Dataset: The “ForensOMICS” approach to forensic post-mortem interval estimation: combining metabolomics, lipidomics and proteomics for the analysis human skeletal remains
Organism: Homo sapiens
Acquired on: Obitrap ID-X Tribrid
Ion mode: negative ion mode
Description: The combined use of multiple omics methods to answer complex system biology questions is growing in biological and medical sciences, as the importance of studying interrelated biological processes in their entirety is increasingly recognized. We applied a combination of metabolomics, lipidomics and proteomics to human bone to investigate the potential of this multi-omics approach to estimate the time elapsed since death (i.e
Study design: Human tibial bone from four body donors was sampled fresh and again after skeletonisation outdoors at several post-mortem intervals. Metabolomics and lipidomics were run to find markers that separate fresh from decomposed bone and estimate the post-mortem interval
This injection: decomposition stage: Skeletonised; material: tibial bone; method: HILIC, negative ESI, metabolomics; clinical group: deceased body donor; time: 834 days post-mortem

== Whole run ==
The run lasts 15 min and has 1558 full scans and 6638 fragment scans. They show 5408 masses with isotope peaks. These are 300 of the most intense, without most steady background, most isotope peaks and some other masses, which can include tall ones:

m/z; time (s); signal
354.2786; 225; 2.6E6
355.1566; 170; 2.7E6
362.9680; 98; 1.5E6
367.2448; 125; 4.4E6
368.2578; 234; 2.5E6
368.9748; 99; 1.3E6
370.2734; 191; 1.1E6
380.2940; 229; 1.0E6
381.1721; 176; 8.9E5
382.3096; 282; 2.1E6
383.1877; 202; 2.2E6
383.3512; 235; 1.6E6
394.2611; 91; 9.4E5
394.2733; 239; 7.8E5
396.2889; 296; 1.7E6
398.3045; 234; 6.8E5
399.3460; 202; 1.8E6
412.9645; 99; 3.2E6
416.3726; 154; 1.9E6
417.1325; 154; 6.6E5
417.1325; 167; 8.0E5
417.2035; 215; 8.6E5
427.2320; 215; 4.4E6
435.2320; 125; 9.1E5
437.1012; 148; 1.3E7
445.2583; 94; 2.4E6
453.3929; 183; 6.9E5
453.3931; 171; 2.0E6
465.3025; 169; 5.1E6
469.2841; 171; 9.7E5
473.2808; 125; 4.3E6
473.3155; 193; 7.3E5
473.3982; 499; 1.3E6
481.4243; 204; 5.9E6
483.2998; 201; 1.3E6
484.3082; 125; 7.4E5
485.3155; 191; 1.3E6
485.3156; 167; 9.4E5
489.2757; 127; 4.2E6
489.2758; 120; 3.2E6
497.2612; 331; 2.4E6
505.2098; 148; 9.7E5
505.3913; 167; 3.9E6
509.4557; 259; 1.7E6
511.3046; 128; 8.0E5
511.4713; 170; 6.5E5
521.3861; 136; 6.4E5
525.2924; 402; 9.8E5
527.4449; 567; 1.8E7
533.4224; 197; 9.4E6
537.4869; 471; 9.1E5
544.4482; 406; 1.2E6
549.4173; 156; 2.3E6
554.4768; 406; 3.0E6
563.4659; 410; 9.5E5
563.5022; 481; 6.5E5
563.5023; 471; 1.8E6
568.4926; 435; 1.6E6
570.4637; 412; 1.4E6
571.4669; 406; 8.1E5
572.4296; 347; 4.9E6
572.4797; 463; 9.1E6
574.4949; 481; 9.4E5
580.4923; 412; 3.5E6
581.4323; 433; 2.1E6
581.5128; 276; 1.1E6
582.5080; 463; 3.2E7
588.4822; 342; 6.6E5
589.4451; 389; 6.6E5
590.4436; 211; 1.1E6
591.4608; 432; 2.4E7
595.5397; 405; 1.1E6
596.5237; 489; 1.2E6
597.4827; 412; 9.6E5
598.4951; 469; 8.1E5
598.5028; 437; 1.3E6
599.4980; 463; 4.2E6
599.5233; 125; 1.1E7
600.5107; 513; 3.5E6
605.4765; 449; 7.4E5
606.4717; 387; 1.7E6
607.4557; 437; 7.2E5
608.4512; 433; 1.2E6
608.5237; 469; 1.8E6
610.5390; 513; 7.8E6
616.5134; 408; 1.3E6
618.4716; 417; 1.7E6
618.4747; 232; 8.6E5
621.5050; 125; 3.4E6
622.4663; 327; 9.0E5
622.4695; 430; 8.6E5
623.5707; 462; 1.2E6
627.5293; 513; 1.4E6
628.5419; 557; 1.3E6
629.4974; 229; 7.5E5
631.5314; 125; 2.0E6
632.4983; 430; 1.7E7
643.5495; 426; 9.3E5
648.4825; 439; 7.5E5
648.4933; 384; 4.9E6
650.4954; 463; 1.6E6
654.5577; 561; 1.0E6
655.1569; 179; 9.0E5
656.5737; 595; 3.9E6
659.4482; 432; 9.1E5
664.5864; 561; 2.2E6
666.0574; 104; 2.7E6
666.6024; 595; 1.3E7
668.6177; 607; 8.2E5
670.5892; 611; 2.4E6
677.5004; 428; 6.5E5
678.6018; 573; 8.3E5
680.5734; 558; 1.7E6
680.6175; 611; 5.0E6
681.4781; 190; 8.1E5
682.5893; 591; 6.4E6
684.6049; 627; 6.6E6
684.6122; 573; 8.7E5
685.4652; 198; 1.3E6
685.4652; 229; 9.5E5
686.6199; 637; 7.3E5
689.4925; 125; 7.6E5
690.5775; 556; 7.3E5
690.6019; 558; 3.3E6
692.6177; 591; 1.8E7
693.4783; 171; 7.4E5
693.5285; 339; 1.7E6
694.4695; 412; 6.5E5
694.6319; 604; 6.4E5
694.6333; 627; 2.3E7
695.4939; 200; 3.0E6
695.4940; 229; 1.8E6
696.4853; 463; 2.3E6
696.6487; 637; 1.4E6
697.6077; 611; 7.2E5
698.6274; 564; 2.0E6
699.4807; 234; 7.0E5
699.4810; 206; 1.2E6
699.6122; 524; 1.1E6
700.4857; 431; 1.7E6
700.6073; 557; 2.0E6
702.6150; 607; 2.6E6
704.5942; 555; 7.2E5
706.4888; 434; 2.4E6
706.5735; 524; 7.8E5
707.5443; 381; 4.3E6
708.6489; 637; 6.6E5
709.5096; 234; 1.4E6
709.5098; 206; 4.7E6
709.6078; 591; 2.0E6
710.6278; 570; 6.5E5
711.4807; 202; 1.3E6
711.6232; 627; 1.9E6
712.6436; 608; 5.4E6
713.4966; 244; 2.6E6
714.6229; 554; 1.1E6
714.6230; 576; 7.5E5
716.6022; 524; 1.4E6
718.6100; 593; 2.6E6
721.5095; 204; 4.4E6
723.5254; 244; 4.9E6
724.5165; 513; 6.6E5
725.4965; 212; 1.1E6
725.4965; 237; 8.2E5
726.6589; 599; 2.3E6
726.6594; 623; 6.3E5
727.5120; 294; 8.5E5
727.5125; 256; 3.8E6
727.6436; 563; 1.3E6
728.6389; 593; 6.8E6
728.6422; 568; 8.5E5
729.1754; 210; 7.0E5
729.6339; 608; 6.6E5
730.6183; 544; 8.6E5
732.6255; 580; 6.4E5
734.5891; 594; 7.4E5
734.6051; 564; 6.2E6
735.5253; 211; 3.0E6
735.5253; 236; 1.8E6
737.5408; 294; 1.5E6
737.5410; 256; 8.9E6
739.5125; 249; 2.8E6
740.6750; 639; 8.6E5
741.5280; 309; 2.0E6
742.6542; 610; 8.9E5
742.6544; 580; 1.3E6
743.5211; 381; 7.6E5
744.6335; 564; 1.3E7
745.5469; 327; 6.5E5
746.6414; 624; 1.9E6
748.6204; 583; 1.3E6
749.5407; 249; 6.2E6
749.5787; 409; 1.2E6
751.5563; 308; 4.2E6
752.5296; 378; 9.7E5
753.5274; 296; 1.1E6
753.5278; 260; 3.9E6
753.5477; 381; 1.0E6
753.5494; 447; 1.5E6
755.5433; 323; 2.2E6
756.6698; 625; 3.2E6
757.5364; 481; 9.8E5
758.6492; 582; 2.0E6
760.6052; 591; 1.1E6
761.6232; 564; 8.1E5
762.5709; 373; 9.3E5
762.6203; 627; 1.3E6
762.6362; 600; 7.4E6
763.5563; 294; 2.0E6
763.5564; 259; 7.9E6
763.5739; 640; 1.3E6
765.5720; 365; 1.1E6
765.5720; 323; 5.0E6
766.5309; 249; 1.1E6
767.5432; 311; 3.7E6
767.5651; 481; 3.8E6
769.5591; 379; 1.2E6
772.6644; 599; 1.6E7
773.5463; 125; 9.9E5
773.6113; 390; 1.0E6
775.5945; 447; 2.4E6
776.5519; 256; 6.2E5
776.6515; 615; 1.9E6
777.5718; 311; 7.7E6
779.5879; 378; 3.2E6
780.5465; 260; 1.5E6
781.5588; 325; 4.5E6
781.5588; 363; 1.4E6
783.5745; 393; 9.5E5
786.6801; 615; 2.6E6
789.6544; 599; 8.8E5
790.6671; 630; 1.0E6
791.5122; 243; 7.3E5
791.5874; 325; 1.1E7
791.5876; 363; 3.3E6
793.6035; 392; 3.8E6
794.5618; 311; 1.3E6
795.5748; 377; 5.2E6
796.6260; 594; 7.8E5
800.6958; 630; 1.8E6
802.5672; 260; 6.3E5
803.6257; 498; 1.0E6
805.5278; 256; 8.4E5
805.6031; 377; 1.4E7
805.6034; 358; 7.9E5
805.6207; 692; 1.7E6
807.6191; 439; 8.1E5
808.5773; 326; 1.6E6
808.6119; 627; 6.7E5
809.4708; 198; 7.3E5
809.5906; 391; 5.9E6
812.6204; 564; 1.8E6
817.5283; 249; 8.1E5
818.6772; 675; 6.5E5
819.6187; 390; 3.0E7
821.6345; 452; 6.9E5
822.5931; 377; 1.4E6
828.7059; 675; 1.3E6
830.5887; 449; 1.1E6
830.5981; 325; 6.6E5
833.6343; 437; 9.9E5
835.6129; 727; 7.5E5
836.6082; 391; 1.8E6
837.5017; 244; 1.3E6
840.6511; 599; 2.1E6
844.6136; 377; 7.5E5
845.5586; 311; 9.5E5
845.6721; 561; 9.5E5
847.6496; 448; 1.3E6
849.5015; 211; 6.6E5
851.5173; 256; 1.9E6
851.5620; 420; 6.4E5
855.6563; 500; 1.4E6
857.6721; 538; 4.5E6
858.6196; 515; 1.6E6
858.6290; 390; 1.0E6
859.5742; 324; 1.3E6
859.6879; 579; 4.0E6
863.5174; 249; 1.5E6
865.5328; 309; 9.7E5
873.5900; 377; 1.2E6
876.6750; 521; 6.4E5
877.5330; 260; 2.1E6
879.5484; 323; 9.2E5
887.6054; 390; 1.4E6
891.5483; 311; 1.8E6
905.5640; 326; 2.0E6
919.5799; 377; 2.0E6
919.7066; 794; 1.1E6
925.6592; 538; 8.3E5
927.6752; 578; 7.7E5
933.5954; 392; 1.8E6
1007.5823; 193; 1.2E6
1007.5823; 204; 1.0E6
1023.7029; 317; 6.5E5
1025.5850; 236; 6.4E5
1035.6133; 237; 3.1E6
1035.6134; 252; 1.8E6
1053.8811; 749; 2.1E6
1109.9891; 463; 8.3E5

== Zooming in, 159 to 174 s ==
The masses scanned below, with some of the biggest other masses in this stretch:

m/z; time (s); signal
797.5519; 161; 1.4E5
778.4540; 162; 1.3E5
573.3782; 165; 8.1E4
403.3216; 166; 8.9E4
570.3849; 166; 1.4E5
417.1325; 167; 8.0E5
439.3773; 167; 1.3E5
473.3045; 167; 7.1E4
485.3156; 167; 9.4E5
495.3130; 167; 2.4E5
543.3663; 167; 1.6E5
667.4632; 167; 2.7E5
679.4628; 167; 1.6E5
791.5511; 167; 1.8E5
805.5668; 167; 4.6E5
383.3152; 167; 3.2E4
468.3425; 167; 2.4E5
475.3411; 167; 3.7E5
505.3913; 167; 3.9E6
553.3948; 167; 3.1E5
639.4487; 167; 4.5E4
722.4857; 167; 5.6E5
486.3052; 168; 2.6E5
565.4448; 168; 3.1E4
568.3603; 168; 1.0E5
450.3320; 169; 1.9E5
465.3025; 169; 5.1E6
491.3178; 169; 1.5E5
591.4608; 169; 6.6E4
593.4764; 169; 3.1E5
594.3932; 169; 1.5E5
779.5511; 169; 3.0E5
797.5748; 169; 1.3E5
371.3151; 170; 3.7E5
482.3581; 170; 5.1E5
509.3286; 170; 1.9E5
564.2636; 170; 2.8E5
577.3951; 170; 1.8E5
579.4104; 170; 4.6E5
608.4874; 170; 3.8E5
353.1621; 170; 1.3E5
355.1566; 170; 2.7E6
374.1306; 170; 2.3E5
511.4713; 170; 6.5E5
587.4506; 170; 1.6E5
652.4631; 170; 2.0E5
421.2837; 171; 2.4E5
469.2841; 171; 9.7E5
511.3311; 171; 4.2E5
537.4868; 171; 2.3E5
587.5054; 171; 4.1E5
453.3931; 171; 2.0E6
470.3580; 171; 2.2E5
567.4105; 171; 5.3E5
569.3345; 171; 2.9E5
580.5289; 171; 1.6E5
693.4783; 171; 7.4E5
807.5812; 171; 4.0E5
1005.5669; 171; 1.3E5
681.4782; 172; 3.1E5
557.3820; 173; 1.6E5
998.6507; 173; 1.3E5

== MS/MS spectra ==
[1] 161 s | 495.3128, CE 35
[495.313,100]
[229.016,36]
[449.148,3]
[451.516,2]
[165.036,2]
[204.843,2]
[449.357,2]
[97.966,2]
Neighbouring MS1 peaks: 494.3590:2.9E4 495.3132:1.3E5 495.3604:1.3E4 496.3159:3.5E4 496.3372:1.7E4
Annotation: Composition C28H47O5S-; not identified further. This scan alone may not settle the call. Estimated probability 0.96.
Fragment ions:
  165.036 C9H9OS-
  229.016 C9H9O5S-
  495.313 precursor

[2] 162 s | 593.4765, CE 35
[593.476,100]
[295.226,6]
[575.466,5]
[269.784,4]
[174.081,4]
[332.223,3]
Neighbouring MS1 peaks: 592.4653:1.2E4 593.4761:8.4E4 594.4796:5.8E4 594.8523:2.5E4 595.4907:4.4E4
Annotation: Best ion formula, uncertain: C36H65O6-.

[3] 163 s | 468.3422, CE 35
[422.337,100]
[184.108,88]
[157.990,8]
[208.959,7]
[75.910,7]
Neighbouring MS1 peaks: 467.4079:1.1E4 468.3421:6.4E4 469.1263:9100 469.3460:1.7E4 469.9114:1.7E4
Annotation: Mass differences fit CH2O2 to 422.337. Ranked ion formulas (unconfirmed): C25H46N3O5- 0.68. Assuming C25H46N3O5-: fragment formulas: 422.337 C24H44N3O3-, 184.108 C8H14N3O2-.

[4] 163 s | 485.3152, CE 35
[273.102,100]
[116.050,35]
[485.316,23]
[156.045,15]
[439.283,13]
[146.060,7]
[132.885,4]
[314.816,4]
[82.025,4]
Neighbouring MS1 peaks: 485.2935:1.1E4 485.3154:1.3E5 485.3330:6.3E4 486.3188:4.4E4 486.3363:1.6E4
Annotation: Ranked ion formulas (unconfirmed): C32H41N2O2- 0.24.

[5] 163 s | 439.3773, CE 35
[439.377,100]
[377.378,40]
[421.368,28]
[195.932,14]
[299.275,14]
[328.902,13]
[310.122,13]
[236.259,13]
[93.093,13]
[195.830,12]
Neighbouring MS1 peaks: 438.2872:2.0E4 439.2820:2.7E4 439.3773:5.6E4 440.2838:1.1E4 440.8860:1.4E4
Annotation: Best ion formula, uncertain: C27H51O4-.

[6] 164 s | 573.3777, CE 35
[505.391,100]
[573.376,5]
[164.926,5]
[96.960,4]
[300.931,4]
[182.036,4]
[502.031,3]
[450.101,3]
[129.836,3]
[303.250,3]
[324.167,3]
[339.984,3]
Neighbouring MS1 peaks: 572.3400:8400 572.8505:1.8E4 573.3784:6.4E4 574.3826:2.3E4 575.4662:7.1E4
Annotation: Best ion formula, uncertain: C34H53O7-. This ion alone may not settle the call. Estimated probability 0.69.

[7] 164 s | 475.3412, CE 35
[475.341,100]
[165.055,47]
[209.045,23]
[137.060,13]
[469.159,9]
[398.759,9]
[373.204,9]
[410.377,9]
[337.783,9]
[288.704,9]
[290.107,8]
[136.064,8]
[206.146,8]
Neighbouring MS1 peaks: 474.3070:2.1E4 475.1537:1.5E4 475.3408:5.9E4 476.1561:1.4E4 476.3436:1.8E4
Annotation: Best ion formula, uncertain: C29H47O5-. Estimated probability 0.68.
Fragment ions:
  137.060 C8H9O2-
  165.055 C9H9O3-
  209.045 C10H9O5-
  475.341 precursor

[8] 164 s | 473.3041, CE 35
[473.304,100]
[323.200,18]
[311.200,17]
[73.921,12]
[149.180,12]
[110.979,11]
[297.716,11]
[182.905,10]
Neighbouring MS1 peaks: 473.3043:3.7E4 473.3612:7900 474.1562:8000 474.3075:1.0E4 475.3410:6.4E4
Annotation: Best ion formula, uncertain: C32H41O3-. This scan alone may not settle the call.

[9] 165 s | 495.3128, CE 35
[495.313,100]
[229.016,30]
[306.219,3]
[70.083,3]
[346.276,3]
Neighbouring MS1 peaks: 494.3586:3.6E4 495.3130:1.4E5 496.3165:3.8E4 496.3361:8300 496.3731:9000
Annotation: Composition C28H47O5S-; not identified further. Estimated probability 0.91. Likely class: Prenol lipids. This scan alone may not settle the call.
Fragment ions:
  229.016 C9H9O5S-
  495.313 precursor

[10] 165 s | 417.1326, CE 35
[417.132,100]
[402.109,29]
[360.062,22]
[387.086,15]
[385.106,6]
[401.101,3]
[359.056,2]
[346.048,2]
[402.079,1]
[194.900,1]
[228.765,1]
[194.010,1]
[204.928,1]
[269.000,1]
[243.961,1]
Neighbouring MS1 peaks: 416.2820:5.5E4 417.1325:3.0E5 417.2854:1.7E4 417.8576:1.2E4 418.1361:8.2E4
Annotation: Best ion formula, uncertain: C25H21O6-. Estimated probability 0.54.
Fragment ions:
  359.056 C21H11O6- (loss of C4H10)
  385.106 C24H17O5- (loss of CH4O)
  387.086 C23H15O6- (loss of C2H6)
  401.101 C24H17O6- (loss of CH4)
  417.132 precursor
Candidates for C25H22O6 [M-H]-, with the chance of each:
  CC1(C)C=Cc2c(cc3oc4c(c(=O)c3c2O)CC2c3c-4ccc(O)c3OC2(C)C)O1 (in silico), p=0.10
  something else, p=0.90

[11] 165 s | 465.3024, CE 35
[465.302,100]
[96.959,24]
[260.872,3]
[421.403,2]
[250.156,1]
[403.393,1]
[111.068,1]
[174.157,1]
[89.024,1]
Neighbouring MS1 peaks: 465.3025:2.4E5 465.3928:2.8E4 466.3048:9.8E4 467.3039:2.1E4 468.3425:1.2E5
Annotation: Tentatively cholesterol sulfate, CC(C)CCCC(C)C1CCC2C3CC=C4CC(OS(=O)(=O)O)CCC4(C)C3CCC12C or a related isomer (C27H46O4S, [M-H]-). Estimated probability 0.65.
Fragment ions:
  96.959 HO4S-
  465.302 precursor
Candidates for C27H46O4S [M-H]-, with the chance of each:
  cholesterol sulfate, CC(C)CCCC(C)C1CCC2C3CC=C4CC(OS(=O)(=O)O)CCC4(C)C3CCC12C, p=0.47
  something else, p=0.53

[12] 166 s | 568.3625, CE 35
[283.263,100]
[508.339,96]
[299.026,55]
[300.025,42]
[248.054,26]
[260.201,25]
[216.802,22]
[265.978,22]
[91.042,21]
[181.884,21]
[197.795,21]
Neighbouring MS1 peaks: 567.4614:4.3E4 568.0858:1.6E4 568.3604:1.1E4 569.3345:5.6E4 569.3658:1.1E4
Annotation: Mass differences fit C2H4O2 to 508.339. The spectrum may be mixed.

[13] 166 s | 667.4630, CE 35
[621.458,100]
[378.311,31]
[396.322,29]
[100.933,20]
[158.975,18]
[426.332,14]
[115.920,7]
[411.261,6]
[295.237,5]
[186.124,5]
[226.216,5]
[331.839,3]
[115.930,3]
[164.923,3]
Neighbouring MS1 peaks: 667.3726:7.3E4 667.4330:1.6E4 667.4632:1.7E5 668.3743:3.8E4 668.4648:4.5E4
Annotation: Best ion formula, uncertain: C35H63N4O8-. Estimated probability 0.81.
Fragment ions:
  186.124 C8H16N3O2-
  226.216 C14H28NO-
  295.237 C17H31N2O2-
  378.311 C22H40N3O2-
  396.322 C22H42N3O3-
  411.261 C20H35N4O5-
  621.458 C34H61N4O6- (loss of CH2O2)

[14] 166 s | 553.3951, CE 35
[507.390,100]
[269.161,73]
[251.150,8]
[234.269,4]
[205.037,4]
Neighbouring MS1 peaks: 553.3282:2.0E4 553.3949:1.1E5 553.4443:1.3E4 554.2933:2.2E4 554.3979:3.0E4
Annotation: Mass differences fit CH2O2 to 507.390. Ranked ion formulas (unconfirmed): C28H57O10- 0.76; C29H53N4O6- 0.13. Assuming C28H57O10-: peaks explained: 507.390 C27H55O8-, 269.161 C11H25O7-, 251.150 C11H23O6-.

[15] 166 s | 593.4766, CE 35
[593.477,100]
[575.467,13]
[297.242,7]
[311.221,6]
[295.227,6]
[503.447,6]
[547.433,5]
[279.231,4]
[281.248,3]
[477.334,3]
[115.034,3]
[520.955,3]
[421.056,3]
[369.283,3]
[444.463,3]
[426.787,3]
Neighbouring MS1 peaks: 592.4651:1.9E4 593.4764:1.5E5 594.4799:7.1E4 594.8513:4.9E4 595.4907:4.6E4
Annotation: Best ion formula, uncertain: C36H65O6-. Estimated probability 0.65.
Fragment ions:
  279.231 C18H31O2-
  281.248 C18H33O2-
  295.227 C18H31O3-
  297.242 C18H33O3-
  311.221 C18H31O4-
  503.447 C33H59O3- (loss of C3H6O3)
  547.433 C34H59O5- (loss of C2H6O)
  575.467 C36H63O5- (loss of H2O)
  593.477 precursor

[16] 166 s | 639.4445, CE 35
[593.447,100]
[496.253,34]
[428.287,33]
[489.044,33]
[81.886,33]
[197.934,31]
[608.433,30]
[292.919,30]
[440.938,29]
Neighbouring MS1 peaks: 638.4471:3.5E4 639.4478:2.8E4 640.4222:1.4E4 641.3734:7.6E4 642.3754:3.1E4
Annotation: Best ion formula, uncertain: C36H63O9-. Some main peaks are unassigned, so the spectrum may be mixed.

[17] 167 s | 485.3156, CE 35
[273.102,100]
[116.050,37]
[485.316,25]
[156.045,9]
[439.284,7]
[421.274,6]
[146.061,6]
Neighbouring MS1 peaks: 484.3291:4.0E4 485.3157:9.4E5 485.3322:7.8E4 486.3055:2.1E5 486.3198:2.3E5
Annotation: Ranked ion formulas (unconfirmed): C32H41N2O2- 0.37.

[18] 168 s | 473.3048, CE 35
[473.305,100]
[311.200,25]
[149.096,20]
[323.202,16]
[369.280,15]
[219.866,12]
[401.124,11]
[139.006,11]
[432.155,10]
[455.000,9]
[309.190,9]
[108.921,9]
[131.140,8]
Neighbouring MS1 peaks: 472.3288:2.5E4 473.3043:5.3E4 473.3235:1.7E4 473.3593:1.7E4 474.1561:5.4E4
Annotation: Composition C32H41O3-; not identified further. This scan alone may not settle the call.

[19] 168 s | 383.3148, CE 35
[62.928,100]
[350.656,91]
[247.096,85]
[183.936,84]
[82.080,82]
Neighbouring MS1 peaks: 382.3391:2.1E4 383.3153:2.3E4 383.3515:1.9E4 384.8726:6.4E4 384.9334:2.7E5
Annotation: Composition C23H43O4-; not identified further. This scan alone may not settle the call.

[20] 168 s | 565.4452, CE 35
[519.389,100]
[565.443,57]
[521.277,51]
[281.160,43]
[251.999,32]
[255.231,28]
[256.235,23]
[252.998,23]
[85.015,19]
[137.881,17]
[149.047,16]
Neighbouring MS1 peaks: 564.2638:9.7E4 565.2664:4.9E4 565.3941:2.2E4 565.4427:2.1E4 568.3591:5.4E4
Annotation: Composition C34H61O6-; not identified further. This scan alone may not settle the call. The spectrum may be mixed.

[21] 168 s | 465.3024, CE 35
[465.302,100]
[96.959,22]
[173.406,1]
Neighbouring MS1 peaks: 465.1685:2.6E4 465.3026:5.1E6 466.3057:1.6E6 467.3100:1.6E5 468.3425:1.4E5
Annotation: Tentatively cholesterol sulfate, CC(C)CCCC(C)C1CCC2C3CC=C4CC(OS(=O)(=O)O)CCC4(C)C3CCC12C or a related isomer (C27H46O4S, [M-H]-). This scan alone may not settle the call. Estimated probability 0.61.
Fragment ions:
  96.959 HO4S-
  465.302 precursor
Candidates for C27H46O4S [M-H]-, with the chance of each:
  cholesterol sulfate, CC(C)CCCC(C)C1CCC2C3CC=C4CC(OS(=O)(=O)O)CCC4(C)C3CCC12C, p=0.42
  CC(CCC(C)(C)C)C1CCC2C3CC=C4CC(OS(=O)(=O)O)CCC4(C)C3CCC12C, p=0.06
  CC(C)CCCC(C)C1CC2C3CC=C4CC(OS(=O)(=O)O)CCC4(C)C3CCC2(C)C1, p=0.04
  5a-cholest-7-en-3b-ol sulfate, CC(C)CCCC(C)C1CCC2C3=CCC4CC(OS(=O)(=O)O)CCC4(C)C3CCC21C, p=0.04
  something else, p=0.44

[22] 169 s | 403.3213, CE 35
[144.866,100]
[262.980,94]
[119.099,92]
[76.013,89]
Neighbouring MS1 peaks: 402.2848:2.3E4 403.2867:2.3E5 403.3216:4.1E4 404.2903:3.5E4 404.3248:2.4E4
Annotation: Best ion formula, uncertain: C26H43O3-. This ion alone may not settle the call. Some main peaks are unassigned, so the spectrum may be mixed. The spectrum may be mixed.

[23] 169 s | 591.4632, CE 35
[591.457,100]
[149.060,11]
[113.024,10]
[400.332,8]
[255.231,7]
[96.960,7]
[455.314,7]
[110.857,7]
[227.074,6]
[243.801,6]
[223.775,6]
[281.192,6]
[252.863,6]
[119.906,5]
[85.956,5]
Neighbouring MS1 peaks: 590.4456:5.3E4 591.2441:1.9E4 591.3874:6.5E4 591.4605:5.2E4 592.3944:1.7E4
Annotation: Composition C36H63O6-; not identified further. This scan alone may not settle the call. The spectrum may be mixed.

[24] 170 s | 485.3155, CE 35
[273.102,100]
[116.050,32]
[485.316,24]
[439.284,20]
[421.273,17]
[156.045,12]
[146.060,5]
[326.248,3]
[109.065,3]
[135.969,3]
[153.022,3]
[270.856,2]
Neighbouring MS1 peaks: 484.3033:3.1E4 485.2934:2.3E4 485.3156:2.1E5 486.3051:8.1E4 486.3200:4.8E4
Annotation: Ranked ion formulas (unconfirmed): C32H41N2O2- 0.36.

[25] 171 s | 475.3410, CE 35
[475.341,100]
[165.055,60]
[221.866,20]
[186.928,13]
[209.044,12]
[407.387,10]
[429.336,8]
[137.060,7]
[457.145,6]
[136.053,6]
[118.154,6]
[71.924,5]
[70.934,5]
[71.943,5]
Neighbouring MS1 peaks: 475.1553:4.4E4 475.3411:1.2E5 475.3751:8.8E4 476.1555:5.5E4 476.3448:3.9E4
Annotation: Best ion formula, uncertain: C29H47O5-. This scan alone may not settle the call. Estimated probability 0.87. The spectrum may be mixed.
Fragment ions:
  137.060 C8H9O2-
  165.055 C9H9O3-
  209.044 C10H9O5-
  429.336 C28H45O3- (loss of CH2O2)
  475.341 precursor

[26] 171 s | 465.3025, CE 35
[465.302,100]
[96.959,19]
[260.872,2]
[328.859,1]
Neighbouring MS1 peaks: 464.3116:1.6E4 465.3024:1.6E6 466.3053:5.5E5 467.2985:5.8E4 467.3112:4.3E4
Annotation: Ion C27H45O4S-, likely [M-H]- of C27H46O4S; structure open. Estimated probability 0.84.
Fragment ions:
  96.959 HO4S-
  465.302 precursor
Candidates for C27H46O4S [M-H]-, with the chance of each:
  cholesterol sulfate, CC(C)CCCC(C)C1CCC2C3CC=C4CC(OS(=O)(=O)O)CCC4(C)C3CCC12C, p=0.32
  CC(C)CCCC(C)C1CCC2C3CC=C4CCCC(OS(=O)(=O)O)C4(C)C3CCC12C, p=0.09
  CC(CCC(C)(C)C)C1CCC2C3CC=C4CC(OS(=O)(=O)O)CCC4(C)C3CCC12C, p=0.09
  CC(C)CCCC(C)C1CCC2C3CC=C4C(OS(=O)(=O)O)CCCC4(C)C3CCC12C, p=0.08
  CC(C)CCCC(C)C1CC2C3CC=C4CC(OS(=O)(=O)O)CCC4(C)C3CCC2(C)C1, p=0.08
  something else, p=0.34

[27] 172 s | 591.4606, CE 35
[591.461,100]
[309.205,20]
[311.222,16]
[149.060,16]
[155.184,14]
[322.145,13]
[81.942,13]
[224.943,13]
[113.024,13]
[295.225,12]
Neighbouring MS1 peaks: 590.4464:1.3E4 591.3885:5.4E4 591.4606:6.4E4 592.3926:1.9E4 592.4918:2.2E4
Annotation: Composition C36H63O6-; not identified further. Estimated probability 0.98. Likely class: Fatty Acyls. This scan alone may not settle the call.
Fragment ions:
  113.024 C5H5O3-
  149.060 C9H9O2-
  295.225 C18H31O3-
  309.205 C18H29O4-
  311.222 C18H31O4-
  591.461 precursor

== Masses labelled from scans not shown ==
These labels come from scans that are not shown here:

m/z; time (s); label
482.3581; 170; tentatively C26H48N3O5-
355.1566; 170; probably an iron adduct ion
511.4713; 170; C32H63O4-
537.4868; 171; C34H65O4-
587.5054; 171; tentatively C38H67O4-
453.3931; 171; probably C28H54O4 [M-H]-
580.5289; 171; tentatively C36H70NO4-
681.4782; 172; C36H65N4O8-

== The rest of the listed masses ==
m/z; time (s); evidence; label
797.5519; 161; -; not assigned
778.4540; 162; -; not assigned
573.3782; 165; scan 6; tentatively C34H53O7-
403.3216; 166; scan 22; tentatively C26H43O3- (the spectrum may be mixed)
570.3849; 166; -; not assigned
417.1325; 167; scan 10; tentatively C25H21O6-
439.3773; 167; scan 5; tentatively C27H51O4-
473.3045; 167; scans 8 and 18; tentatively C32H41O3-
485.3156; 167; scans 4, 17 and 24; not assigned
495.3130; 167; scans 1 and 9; probably C28H47O5S-
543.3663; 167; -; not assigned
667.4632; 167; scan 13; tentatively C35H63N4O8-
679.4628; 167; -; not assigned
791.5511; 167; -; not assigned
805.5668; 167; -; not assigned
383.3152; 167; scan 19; probably C23H43O4-
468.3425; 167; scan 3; not assigned
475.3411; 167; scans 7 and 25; tentatively C29H47O5-
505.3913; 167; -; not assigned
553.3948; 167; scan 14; not assigned
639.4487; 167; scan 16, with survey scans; probably an isotope peak of 637.4525, and not the ion that its scan alone suggests
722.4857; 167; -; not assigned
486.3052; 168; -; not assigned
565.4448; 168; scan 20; probably C34H61O6- (the spectrum may be mixed)
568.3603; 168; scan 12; not assigned
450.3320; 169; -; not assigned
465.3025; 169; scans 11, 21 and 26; tentatively cholesterol sulfate or an isomer, C27H46O4S [M-H]-
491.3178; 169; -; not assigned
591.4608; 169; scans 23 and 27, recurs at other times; probably C36H63O6- (the spectrum may be mixed) (perhaps background, or a peak's tail)
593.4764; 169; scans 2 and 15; tentatively C36H65O6-
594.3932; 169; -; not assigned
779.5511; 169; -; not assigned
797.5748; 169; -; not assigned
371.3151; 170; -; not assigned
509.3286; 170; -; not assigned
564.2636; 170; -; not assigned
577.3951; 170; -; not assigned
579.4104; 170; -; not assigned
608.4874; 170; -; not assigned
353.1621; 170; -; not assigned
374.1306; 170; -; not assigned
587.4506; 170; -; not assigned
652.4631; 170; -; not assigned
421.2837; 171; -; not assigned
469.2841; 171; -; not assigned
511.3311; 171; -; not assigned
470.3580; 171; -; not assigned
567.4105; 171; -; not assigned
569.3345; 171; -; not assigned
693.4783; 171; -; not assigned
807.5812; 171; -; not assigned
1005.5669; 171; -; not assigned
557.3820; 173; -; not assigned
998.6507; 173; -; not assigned